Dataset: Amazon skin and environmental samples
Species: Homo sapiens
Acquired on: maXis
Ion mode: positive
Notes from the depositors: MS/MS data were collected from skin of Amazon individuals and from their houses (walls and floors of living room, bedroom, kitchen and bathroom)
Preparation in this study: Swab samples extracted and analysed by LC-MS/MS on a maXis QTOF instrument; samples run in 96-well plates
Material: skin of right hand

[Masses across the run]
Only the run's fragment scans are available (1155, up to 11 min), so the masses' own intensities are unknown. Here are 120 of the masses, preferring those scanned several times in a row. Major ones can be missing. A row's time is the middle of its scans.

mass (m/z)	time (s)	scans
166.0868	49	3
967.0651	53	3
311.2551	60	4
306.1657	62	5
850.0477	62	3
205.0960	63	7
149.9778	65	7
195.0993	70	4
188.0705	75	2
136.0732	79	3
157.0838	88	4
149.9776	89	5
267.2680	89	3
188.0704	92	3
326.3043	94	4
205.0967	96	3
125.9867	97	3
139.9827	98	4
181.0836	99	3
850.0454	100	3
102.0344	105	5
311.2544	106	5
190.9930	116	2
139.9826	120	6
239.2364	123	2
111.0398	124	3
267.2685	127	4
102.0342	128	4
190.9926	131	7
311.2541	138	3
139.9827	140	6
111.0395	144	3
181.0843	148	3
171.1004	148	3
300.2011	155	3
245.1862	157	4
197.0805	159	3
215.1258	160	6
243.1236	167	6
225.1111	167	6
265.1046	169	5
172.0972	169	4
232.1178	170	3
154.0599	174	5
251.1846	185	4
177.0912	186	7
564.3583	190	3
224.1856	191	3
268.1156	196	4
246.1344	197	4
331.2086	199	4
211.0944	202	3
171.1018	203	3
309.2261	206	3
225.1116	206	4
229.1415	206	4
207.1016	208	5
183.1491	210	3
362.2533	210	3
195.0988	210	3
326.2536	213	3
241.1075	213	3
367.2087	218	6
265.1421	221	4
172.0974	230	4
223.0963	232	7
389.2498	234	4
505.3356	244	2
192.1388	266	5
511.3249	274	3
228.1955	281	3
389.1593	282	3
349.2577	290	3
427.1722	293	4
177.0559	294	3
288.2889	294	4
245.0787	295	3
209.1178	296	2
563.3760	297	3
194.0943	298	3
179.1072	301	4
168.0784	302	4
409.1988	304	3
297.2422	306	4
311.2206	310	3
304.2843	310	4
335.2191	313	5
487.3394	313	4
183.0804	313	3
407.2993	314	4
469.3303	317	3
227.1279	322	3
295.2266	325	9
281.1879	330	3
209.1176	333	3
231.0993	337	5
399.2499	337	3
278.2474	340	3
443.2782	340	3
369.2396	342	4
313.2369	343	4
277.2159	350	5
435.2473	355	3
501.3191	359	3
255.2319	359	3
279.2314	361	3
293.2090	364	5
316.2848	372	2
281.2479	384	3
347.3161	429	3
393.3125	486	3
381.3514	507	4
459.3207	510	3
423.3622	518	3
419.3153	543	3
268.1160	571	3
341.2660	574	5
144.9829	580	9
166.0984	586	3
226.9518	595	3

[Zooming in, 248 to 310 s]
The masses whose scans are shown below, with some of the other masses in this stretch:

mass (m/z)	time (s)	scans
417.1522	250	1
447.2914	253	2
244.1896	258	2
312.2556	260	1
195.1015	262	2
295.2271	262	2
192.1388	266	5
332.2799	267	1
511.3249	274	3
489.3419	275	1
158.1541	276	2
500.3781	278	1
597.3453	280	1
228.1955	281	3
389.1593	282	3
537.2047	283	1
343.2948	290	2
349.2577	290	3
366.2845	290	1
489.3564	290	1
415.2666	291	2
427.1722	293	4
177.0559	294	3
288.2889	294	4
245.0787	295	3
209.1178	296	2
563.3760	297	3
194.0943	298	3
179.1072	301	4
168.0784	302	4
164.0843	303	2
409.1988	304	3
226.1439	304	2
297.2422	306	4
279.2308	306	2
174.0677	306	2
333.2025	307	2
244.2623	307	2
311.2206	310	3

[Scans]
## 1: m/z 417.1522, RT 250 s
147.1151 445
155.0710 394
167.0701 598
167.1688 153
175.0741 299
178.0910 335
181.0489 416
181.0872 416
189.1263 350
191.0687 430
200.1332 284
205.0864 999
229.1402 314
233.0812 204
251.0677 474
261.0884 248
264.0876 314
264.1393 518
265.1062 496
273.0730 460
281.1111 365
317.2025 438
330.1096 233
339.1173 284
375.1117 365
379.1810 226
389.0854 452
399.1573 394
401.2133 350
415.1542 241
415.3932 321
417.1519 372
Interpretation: Tentative composition C20H26NaO8+.

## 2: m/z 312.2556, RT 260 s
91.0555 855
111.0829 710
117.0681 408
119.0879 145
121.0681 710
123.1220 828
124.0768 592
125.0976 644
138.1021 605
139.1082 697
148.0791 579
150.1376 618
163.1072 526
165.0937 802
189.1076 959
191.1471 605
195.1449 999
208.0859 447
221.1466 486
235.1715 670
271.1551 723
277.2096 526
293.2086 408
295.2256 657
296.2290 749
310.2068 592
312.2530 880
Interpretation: Tentative composition C18H34NO3+. The call may need more than this one scan. Much of the strong signal is not assigned to this ion.

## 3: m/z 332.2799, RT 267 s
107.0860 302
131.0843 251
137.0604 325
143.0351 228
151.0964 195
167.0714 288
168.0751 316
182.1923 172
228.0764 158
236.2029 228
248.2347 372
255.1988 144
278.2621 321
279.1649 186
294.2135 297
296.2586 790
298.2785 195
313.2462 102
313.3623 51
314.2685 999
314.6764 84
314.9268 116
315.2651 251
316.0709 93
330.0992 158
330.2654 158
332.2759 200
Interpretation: The ion is C18H38NO4+.

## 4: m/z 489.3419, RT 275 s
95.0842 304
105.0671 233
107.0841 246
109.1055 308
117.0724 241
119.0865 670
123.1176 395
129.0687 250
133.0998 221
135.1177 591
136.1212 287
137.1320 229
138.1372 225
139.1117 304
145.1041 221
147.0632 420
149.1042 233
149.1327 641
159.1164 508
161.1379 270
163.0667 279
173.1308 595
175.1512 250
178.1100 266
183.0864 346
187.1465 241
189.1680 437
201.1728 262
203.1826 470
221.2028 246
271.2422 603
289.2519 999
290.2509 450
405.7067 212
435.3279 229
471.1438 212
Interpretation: Fragments with one fitting formula: 159.1164 C12H15+, 149.1327 C11H17+, 137.1320 C10H17+, 135.1177 C10H15+, 123.1176 C9H15+, 119.0865 C9H11+. No confident formula. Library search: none.

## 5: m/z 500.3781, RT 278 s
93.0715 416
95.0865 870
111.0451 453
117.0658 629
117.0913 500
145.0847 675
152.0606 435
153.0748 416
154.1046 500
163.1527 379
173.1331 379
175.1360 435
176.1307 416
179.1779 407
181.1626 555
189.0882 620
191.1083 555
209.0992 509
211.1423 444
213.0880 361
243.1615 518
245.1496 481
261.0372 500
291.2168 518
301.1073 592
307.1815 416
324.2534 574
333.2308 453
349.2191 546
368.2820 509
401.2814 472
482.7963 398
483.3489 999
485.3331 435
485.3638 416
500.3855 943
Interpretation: Neutral losses: NH3 to 483.3489. Fragments with one fitting formula: 173.1331 C13H17+, 117.0658 C4H9N2O2+, 111.0451 C6H7O2+, 95.0865 C7H11+. No confident formula. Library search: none.

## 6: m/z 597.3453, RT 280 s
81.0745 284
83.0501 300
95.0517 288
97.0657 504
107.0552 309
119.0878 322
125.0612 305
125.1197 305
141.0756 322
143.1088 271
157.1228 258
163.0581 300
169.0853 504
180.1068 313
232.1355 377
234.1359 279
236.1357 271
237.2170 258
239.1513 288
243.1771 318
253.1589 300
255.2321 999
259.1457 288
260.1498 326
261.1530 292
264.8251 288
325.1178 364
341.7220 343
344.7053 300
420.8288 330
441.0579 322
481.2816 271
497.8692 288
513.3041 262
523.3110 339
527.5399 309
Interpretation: Fragments with one fitting formula: 157.1228 C9H17O2+, 97.0657 C6H9O+, 83.0501 C5H7O+. No confident formula. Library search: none.

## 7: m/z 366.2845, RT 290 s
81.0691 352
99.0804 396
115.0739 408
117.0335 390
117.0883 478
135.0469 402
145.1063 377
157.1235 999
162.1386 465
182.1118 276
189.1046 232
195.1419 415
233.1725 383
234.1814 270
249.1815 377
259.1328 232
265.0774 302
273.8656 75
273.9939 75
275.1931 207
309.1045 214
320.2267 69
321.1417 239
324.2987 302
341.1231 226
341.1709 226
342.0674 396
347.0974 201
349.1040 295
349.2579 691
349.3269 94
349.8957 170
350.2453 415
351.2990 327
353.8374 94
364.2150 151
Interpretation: Neutral losses: NH3 to 349.2579. Fragments with one fitting formula: 81.0691 C6H9+. No confident formula. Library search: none.

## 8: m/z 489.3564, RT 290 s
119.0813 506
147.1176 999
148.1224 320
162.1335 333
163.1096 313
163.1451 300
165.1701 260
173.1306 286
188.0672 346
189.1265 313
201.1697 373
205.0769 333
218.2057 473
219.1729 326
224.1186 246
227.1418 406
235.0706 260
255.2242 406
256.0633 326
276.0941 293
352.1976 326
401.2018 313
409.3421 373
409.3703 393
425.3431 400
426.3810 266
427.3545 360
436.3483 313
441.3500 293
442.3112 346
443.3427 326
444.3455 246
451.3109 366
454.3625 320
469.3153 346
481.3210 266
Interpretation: Tentative composition C30H49O5+. Much of the strong signal is not assigned to this ion.

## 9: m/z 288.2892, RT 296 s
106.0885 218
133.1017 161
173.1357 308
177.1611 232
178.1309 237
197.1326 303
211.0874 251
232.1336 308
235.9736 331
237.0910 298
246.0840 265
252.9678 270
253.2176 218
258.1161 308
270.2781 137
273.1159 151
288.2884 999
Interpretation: Tentative composition C17H38NO2+. This scan alone may not settle the call. Much of the strong signal is not assigned to this ion.

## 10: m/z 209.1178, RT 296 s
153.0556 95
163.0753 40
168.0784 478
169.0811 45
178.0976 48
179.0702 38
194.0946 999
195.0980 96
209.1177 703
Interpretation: Tentatively Elemicin, C=CCc1cc(OC)c(OC)c(OC)c1 (C12H16O3, [M+H]+). Confidence 0.54.
Ranked candidates for C12H16O3 [M+H]+:
- 54% Elemicin, C=CCc1cc(OC)c(OC)c(OC)c1
- 15% gamma-Asarone, C=CCc1cc(OC)c(OC)cc1OC
- 5% 1,2,3-trimethoxy-4-prop-2-enylbenzene, C=CCc1ccc(OC)c(OC)c1OC
- 26% not listed
Fragment ions:
- 209.1177 C12H17O3+ (precursor)
- 194.0946 C11H14O3+•
- 168.0784 C9H12O3+•
- 163.0753 C10H11O2+ (loss of C2H6O)
- 153.0556 C8H9O3+ (loss of C4H8)

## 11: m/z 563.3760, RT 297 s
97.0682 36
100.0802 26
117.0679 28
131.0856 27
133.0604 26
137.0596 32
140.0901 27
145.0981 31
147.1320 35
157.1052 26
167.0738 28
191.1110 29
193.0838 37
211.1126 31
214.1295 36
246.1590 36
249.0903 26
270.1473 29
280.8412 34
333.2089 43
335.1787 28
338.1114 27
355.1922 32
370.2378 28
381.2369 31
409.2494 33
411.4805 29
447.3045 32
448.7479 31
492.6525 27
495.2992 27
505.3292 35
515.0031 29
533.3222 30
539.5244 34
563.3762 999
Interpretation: Tentative composition C27H56NaO10+. Another ion of the same compound would help confirm this.

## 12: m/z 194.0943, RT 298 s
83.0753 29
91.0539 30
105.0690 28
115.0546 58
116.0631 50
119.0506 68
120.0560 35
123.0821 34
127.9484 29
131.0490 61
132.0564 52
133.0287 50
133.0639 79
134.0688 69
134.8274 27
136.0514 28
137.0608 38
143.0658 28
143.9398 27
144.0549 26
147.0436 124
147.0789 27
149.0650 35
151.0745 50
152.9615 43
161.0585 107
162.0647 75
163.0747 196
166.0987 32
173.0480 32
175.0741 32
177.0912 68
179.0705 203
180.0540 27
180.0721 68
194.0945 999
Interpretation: Neutral losses: CO to 166.0987. Fragments with one fitting formula: 115.0546 C9H7+, 91.0539 C7H7+. No confident formula. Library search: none.

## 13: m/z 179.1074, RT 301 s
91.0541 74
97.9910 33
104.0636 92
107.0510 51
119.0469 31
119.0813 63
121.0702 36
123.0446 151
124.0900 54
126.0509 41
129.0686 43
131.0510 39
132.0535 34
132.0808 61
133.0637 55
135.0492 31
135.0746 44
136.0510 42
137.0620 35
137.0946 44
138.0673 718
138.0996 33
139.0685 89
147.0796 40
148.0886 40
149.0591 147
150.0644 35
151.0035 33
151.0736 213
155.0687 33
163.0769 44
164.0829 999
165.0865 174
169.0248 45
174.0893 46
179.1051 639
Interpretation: Neutral losses: C4H8 to 123.0446. Ranked ion formulas (unconfirmed): C11H15O2+ 0.73. Under C11H15O2+: peaks explained: 149.0591 C9H9O2+, 147.0796 C10H11O+, 133.0637 C9H9O+, 123.0446 C7H7O2+, 91.0541 C7H7+. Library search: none.

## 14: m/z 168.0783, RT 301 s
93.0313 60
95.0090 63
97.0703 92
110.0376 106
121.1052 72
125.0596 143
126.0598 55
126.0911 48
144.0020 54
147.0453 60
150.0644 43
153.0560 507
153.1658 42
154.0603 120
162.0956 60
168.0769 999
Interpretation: Ranked ion formulas (unconfirmed): C5H15NO3P+ 0.31. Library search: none.

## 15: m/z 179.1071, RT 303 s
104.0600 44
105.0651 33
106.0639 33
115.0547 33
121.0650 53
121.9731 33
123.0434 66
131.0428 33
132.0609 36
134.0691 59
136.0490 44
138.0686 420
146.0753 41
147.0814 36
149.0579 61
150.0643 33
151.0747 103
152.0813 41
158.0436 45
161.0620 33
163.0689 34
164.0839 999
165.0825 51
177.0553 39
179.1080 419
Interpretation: C11H15O2+; most likely C11H14O2 as [M+H]+. No structure assigned. This scan alone may not settle the call. Confidence 0.84.
Ranked candidates for C11H14O2 [M+H]+:
- 21% Methyl eugenol, C=CCc1ccc(OC)c(OC)c1
- 7% 2-cyclopropyl-1,3-dimethoxybenzene, COc1cccc(OC)c1C1CC1
- 6% 3-(3,5-dimethoxyphenyl)-1-propene, C=CCc1cc(OC)cc(OC)c1
- 4% 3-methyleugenol, C=CCc1ccc(O)c(OC)c1C
- 62% not listed
Fragment ions:
- 179.1080 C11H15O2+ (precursor)
- 164.0839 C10H12O2+•
- 151.0747 C9H11O2+ (loss of C2H4)
- 138.0686 C8H10O2+•
- 123.0434 C7H7O2+ (loss of C4H8)
- 121.0650 C8H9O+ (loss of C3H6O)

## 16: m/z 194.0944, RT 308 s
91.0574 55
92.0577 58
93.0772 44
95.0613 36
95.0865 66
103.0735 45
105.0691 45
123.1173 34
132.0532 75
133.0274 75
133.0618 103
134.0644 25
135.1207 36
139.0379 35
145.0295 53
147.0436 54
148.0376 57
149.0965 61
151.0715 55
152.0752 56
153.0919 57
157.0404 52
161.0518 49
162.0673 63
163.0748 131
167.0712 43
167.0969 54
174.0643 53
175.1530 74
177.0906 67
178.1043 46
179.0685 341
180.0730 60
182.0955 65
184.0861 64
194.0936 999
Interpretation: Neutral losses: CH4O to 162.0673. Fragments with one fitting formula: 167.0712 C9H11O3+, 153.0919 C9H13O2+, 149.0965 C10H13O+, 95.0865 C7H11+, 95.0613 C5H7N2+. No confident formula. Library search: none.

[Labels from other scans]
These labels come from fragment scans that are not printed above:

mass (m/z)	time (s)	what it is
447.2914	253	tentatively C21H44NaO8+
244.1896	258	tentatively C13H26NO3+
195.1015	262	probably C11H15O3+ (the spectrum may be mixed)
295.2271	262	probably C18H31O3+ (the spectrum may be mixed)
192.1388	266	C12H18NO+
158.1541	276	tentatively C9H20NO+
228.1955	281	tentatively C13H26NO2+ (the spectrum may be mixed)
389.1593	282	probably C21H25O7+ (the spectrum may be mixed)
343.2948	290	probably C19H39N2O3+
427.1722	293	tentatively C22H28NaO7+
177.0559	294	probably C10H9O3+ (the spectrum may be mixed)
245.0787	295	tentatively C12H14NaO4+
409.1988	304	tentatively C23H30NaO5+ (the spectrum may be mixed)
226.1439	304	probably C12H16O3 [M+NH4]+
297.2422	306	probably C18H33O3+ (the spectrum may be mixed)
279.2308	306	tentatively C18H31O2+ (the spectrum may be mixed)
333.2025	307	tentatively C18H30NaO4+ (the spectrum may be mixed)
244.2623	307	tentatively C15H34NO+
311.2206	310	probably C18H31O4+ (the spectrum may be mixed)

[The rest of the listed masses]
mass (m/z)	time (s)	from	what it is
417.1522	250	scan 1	tentatively C20H26NaO8+
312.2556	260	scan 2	tentatively C18H34NO3+ (the spectrum may be mixed)
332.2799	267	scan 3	probably C18H38NO4+
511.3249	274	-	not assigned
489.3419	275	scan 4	not assigned
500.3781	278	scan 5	not assigned
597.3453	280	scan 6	not assigned
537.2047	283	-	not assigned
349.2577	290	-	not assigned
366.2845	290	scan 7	not assigned
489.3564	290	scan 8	tentatively C30H49O5+ (the spectrum may be mixed)
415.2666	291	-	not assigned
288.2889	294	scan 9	tentatively C17H38NO2+ (the spectrum may be mixed)
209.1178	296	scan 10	tentatively Elemicin, C12H16O3 [M+H]+
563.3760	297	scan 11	tentatively C27H56NaO10+
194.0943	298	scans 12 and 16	not assigned
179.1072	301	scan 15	probably C11H14O2 [M+H]+
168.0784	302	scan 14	not assigned
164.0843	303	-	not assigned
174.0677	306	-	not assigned